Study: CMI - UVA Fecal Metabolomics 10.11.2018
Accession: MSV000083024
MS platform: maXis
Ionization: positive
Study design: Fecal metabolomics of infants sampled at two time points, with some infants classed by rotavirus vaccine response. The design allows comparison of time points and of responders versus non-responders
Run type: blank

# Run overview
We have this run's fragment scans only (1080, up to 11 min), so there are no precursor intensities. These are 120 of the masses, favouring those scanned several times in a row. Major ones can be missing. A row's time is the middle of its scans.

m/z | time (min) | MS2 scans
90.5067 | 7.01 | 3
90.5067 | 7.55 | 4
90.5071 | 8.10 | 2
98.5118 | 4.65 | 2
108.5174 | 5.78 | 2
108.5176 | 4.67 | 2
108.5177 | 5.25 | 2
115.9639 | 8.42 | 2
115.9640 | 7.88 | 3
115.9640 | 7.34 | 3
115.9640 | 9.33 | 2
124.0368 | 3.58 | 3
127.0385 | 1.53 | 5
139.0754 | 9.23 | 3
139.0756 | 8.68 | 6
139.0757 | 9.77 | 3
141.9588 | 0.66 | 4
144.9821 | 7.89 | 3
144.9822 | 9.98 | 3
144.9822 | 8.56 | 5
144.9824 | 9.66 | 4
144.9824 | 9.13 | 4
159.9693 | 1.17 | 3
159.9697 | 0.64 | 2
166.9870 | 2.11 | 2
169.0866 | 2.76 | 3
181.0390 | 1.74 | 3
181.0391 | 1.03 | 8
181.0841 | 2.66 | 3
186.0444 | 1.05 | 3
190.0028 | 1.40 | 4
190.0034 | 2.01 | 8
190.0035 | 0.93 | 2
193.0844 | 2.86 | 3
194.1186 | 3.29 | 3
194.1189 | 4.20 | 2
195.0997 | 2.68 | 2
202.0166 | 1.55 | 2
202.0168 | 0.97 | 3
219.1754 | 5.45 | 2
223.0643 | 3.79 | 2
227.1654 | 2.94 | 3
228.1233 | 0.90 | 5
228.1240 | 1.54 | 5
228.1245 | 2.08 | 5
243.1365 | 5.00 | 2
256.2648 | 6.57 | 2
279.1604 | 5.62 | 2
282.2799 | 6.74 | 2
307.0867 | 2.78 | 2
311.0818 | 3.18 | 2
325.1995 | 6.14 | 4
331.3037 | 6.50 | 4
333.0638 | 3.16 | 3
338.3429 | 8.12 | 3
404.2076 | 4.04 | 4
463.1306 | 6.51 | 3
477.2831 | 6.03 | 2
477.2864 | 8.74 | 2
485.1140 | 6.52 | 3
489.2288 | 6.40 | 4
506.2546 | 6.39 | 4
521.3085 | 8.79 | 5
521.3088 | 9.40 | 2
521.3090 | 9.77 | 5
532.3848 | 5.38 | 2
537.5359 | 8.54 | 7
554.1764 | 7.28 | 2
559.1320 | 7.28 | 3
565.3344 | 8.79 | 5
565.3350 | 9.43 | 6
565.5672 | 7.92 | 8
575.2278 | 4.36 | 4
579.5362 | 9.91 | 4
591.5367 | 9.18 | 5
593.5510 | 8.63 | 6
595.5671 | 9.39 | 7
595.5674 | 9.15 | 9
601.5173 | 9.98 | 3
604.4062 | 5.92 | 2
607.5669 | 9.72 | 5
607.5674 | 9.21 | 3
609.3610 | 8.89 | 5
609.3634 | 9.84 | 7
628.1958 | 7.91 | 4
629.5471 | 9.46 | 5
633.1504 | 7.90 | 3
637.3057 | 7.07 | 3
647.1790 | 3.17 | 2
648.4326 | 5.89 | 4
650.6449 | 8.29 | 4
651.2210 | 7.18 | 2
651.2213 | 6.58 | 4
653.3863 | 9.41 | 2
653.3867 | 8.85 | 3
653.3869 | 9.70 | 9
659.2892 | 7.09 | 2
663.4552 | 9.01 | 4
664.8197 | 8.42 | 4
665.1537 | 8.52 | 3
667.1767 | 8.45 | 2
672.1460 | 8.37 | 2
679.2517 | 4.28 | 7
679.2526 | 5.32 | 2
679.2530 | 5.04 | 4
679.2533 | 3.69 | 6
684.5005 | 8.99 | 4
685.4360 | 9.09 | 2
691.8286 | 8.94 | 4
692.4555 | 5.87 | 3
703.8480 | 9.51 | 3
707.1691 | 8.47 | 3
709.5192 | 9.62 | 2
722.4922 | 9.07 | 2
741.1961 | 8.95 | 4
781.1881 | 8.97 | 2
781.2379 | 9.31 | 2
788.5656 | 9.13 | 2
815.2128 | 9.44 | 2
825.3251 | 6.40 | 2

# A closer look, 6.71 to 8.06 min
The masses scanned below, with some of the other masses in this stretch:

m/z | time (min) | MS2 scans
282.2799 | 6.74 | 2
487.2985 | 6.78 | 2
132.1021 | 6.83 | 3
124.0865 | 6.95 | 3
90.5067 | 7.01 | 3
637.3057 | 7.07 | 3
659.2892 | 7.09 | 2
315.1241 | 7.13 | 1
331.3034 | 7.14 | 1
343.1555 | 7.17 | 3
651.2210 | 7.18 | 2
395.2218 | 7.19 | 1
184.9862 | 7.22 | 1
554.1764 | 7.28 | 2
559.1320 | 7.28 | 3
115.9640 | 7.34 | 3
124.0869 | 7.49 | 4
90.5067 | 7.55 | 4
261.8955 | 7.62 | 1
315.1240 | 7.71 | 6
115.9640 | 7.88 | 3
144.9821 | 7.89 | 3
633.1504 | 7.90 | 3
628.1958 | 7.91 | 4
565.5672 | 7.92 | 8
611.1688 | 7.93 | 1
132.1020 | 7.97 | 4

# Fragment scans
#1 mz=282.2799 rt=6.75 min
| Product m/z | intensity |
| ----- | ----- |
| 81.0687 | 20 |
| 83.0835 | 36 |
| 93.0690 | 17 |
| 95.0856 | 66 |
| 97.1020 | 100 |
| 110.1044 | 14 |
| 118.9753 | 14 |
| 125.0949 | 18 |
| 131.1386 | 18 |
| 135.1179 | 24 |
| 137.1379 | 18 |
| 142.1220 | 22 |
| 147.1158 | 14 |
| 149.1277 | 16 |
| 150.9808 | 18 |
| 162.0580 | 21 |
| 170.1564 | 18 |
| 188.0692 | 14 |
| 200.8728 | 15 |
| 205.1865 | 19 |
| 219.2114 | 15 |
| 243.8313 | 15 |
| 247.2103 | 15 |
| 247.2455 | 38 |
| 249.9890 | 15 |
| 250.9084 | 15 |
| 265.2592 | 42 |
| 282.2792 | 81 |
Ion formula C18H36NO+; adduct and structure open. Some main peaks are unassigned, so the spectrum may be mixed.

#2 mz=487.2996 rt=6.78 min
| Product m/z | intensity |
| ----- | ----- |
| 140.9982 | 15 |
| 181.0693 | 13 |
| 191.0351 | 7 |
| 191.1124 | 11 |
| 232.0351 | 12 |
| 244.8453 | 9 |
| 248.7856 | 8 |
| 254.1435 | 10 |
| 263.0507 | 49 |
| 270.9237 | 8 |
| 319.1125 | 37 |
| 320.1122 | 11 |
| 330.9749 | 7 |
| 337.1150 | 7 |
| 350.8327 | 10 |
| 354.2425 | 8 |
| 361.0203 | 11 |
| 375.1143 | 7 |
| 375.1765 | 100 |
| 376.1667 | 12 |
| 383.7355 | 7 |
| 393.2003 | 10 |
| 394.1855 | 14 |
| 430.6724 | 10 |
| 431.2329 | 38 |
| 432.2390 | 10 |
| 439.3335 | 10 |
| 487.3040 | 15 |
Ion formula C29H44O4P+; adduct and structure open. This scan alone may not settle the call. Some main peaks are unassigned, so the spectrum may be mixed.

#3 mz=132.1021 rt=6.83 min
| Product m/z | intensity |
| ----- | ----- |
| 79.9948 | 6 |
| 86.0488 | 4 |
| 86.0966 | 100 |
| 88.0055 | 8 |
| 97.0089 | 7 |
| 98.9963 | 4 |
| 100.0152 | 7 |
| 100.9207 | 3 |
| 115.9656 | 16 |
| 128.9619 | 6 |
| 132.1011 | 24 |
Tentatively Leucine, CC(C)CC(N)C(=O)O or a related isomer (C6H13NO2, [M+H]+). Estimated probability 0.51.
Peaks:
- 132.1011 C6H14NO2+ (precursor)
- 86.0966 C5H12N+ (loss of CH2O2)

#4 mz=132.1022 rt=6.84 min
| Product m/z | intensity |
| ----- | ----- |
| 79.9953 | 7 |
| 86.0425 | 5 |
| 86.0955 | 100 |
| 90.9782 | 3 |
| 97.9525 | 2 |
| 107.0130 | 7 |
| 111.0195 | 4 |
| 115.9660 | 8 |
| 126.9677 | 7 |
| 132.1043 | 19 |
C6H14NO2+; most likely C6H13NO2 as [M+H]+. No structure assigned. This scan alone may not settle the call. Estimated probability 0.93.
Peaks:
- 86.0955 C5H12N+ (loss of CH2O2)
Possible structures for C6H13NO2 [M+H]+ (probability):
- Leucine, CC(C)CC(N)C(=O)O (0.47)
- Isoleucine, CCC(C)C(N)C(=O)O (0.06)
- none of these (0.47)

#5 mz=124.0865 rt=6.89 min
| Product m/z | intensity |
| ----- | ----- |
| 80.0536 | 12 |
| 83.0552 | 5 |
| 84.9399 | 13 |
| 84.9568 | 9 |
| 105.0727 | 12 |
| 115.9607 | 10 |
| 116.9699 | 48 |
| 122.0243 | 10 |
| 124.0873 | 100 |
Ion formula C6H10N3+; adduct and structure open. This scan alone may not settle the call.

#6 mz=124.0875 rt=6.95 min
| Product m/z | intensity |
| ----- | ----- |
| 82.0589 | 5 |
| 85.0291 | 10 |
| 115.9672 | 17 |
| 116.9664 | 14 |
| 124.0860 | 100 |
Ion formula C6H10N3+; adduct and structure open. This scan alone may not settle the call.

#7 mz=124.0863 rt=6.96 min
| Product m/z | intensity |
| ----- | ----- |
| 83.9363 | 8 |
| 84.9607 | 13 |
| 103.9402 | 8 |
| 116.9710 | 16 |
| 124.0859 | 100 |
Tentative composition C6H10N3+. This scan alone may not settle the call.

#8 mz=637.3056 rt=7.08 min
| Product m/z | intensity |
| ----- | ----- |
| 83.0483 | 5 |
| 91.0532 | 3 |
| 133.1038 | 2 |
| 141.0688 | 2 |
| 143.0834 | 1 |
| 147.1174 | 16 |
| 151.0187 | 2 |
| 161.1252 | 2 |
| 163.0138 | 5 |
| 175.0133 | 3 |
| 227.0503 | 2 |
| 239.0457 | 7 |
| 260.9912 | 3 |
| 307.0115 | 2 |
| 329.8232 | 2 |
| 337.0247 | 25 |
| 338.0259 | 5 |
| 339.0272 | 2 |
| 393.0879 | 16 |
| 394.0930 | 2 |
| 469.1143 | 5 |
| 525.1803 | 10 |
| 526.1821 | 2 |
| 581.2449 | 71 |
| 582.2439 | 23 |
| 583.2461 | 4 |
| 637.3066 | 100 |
Tentative composition C33H51O8P2+. Estimated probability 0.58.
Peaks:
- 637.3066 C33H51O8P2+ (precursor)
- 581.2449 C29H43O8P2+ (loss of C4H8)
- 525.1803 C25H35O8P2+ (loss of C8H16)
- 393.0879 C15H23O8P2+
- 147.1174 C11H15+
- 83.0483 C5H7O+
Possible structures for C33H50O8P2 [M+H]+ (probability):
- CC(C)(C)c1ccc(OP2(=O)OCC3(CO2)COP(=O)(Oc2ccc(C(C)(C)C)cc2C(C)(C)C)OC3)c(C(C)(C)C)c1 (0.47)
- none of these (0.53)

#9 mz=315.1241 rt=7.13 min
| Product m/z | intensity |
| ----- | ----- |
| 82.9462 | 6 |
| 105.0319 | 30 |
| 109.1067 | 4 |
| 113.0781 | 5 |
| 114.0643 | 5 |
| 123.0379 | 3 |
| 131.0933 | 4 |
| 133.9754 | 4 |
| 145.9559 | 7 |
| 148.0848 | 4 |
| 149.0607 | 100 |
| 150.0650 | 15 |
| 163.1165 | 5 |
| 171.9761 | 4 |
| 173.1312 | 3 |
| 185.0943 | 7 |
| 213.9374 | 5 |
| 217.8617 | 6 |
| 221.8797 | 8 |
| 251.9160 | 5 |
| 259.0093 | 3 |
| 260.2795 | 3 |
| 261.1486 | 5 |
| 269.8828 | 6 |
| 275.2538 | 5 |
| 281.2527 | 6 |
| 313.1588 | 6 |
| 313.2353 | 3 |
Likely Diethylene glycol dibenzoate, O=C(OCCOCCOC(=O)c1ccccc1)c1ccccc1 or a close isomer (C18H18O5, [M+H]+). Estimated probability 0.74.
Peaks:
- 149.0607 C9H9O2+ (loss of C9H10O3)
Possible structures for C18H18O5 [M+H]+ (probability):
- Diethylene glycol dibenzoate, O=C(OCCOCCOC(=O)c1ccccc1)c1ccccc1 (0.43)
- none of these (0.57)

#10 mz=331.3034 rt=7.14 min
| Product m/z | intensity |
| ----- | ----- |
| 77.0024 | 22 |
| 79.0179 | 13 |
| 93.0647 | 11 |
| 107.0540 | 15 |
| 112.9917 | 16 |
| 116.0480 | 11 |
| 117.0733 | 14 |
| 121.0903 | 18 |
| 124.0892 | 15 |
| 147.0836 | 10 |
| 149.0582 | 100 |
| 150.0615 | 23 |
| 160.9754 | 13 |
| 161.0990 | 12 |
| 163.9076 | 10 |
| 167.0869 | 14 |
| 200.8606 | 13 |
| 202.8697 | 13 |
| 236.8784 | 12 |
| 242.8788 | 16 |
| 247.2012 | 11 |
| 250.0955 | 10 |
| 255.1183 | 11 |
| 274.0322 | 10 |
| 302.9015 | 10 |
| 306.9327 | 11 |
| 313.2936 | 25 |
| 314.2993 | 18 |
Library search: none. Formula: undetermined. Losses from the precursor: H2O to 313.2936. Small ions: 79.0179 C5H3O+.

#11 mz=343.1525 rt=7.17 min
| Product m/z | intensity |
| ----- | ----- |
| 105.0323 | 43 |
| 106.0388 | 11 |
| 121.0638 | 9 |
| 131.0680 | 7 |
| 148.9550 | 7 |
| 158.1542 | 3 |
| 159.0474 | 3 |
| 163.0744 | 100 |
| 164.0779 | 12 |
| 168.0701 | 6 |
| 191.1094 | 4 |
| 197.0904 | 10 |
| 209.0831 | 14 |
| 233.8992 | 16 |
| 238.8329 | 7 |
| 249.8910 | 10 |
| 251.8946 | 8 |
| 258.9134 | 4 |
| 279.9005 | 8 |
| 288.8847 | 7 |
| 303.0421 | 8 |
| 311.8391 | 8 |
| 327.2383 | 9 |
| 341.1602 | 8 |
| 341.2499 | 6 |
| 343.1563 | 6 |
Tentatively Di(propylene glycol) dibenzoate, CC(COCC(C)OC(=O)c1ccccc1)OC(=O)c1ccccc1 (C20H22O5, [M+H]+).

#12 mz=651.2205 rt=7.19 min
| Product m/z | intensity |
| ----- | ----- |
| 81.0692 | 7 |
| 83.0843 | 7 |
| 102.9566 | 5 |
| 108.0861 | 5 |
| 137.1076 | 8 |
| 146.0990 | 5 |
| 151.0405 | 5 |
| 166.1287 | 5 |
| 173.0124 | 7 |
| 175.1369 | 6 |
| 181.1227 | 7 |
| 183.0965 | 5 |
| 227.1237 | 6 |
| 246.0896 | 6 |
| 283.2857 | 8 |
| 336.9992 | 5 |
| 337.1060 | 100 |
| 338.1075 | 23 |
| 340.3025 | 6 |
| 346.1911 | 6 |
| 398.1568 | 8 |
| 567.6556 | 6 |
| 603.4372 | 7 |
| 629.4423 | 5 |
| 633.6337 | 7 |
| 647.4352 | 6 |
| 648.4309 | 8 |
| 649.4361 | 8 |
Ion formula C36H36NaO10+; adduct and structure open. This scan alone may not settle the call. Estimated probability 0.96.
Peaks:
- 181.1227 C11H17O2+
- 81.0692 C6H9+

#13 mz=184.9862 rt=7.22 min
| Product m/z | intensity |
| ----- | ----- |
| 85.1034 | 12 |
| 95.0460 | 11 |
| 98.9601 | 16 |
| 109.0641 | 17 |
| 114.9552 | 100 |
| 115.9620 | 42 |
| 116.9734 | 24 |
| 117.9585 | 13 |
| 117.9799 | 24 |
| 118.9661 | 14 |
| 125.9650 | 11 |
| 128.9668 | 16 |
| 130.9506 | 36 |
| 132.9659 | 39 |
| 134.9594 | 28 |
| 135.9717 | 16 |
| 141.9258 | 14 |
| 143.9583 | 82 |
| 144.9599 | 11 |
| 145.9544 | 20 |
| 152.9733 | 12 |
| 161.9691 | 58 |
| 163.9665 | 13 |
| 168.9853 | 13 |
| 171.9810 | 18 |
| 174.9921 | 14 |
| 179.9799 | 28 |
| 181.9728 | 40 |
Reads as inorganic or metal-containing ion. Estimated probability 0.80.

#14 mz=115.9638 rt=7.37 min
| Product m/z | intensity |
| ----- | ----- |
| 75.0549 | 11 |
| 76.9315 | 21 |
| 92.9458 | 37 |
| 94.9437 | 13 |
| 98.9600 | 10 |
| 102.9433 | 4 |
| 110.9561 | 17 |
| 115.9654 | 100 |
Reads as inorganic or metal-containing ion. Estimated probability 0.80.

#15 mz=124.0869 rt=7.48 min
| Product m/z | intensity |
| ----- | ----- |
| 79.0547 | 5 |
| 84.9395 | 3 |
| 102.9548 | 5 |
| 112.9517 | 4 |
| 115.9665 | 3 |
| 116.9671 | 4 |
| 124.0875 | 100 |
Tentative composition C6H10N3+. This scan alone may not settle the call.

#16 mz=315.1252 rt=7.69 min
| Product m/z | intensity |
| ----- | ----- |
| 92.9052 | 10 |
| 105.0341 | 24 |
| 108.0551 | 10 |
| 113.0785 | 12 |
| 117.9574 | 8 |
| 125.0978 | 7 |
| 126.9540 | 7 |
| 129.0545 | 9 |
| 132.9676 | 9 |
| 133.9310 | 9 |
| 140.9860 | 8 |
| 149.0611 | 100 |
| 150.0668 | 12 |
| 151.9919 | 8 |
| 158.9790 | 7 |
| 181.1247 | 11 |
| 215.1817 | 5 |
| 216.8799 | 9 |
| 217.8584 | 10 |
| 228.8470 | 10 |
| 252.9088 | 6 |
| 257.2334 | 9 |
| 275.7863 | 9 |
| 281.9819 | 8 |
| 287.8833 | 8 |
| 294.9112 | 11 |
Tentatively Diethylene glycol dibenzoate, O=C(OCCOCCOC(=O)c1ccccc1)c1ccccc1 or a related isomer (C18H18O5, [M+H]+). Estimated probability 0.57.
Peaks:
- 149.0611 C9H9O2+ (loss of C9H10O3)
- 129.0545 C6H9O3+ (loss of C12H10O2)
- 105.0341 C7H5O+
Possible structures for C18H18O5 [M+H]+ (probability):
- Diethylene glycol dibenzoate, O=C(OCCOCCOC(=O)c1ccccc1)c1ccccc1 (0.43)
- none of these (0.57)

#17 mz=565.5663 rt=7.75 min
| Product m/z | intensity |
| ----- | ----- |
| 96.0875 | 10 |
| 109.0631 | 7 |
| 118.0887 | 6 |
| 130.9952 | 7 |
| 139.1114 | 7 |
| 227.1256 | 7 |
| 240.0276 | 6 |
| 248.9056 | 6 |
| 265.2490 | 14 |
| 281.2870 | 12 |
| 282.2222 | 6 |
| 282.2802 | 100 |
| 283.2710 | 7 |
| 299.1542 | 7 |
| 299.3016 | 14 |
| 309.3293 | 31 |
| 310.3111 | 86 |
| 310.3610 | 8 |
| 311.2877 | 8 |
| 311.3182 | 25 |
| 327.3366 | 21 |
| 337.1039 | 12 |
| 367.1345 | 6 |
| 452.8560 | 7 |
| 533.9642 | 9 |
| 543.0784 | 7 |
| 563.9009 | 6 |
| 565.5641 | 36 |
Tentatively N-[2-(hexadecanoylamino)ethyl]octadecanamide, CCCCCCCCCCCCCCCCCC(=O)NCCNC(=O)CCCCCCCCCCCCCCC or a related isomer (C36H72N2O2, [M+H]+). This scan alone may not settle the call. Estimated probability 0.67.
Peaks:
- 565.5641 C36H73N2O2+ (precursor)
- 327.3366 C20H43N2O+
- 310.3111 C20H40NO+
- 309.3293 C20H41N2+
- 282.2802 C18H36NO+
- 139.1114 C9H15O+

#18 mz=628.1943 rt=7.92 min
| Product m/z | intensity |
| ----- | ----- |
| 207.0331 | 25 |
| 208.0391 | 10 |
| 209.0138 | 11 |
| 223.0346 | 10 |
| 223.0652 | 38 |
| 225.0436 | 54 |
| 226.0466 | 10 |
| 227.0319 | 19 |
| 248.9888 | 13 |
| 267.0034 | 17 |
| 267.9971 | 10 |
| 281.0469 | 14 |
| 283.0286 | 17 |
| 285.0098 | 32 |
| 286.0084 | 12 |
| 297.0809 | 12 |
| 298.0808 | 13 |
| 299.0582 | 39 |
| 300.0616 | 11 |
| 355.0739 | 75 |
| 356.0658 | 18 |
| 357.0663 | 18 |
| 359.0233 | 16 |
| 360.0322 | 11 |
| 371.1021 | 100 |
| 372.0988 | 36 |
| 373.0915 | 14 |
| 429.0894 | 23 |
Reads as siloxane background ion. This scan alone may not settle the call. Estimated probability 0.93.

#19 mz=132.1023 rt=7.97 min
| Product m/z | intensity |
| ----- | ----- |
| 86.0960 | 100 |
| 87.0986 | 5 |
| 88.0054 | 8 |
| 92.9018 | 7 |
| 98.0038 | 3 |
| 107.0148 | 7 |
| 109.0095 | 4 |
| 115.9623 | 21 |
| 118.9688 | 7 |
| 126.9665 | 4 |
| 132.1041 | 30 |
Tentatively Leucine, CC(C)CC(N)C(=O)O or a related isomer (C6H13NO2, [M+H]+). Estimated probability 0.51. Class: Carboxylic acids and derivatives.
Peaks:
- 86.0960 C5H12N+ (loss of CH2O2)

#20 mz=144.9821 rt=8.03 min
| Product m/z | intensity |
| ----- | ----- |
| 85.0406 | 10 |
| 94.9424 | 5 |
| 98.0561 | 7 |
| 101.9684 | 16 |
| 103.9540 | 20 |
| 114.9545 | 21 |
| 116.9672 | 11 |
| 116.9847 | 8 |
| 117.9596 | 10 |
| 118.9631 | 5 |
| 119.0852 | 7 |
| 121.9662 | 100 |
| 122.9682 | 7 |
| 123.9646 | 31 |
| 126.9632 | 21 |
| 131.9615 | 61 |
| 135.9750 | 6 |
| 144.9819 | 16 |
Tentative composition C5H2N2NaS+. Some main peaks are unassigned, so the spectrum may be mixed.

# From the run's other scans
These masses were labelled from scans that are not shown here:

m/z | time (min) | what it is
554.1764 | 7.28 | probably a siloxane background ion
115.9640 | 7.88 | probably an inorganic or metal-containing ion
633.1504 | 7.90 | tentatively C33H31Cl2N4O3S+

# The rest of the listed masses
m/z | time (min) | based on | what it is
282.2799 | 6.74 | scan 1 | probably C18H36NO+ (the spectrum may be mixed)
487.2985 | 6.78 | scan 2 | probably C29H44O4P+ (the spectrum may be mixed)
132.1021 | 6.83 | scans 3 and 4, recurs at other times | tentatively Leucine or an isomer, C6H13NO2 [M+H]+ (perhaps background, or a peak's tail)
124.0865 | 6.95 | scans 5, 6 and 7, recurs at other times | probably C6H10N3+ (perhaps background, or a peak's tail)
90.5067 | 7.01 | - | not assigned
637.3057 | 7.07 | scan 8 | tentatively C33H51O8P2+
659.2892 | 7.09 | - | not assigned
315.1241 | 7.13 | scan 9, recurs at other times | likely Diethylene glycol dibenzoate or an isomer, C18H18O5 [M+H]+, usually a lab contaminant (perhaps background, or a peak's tail)
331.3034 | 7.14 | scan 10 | not assigned
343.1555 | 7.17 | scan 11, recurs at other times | tentatively Di(propylene glycol) dibenzoate, C20H22O5 [M+H]+, usually a lab contaminant (perhaps background, or a peak's tail)
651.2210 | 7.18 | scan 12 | probably C36H36NaO10+
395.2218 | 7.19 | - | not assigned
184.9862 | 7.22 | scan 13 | probably an inorganic or metal-containing ion
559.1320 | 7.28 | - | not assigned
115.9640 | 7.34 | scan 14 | probably an inorganic or metal-containing ion
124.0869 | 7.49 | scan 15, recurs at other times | tentatively C6H10N3+ (perhaps background, or a peak's tail)
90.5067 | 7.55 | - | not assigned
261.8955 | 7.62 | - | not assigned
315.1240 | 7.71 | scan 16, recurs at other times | tentatively Diethylene glycol dibenzoate or an isomer, C18H18O5 [M+H]+, usually a lab contaminant (perhaps background, or a peak's tail)
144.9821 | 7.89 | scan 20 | tentatively C5H2N2NaS+ (the spectrum may be mixed)
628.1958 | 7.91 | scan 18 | probably a siloxane background ion
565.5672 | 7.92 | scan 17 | tentatively N-[2-(hexadecanoylamino)ethyl]octadecanamide or an isomer, C36H72N2O2 [M+H]+, usually a lab contaminant
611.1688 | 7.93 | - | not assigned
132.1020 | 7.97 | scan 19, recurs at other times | tentatively Leucine or an isomer, C6H13NO2 [M+H]+ (perhaps background, or a peak's tail)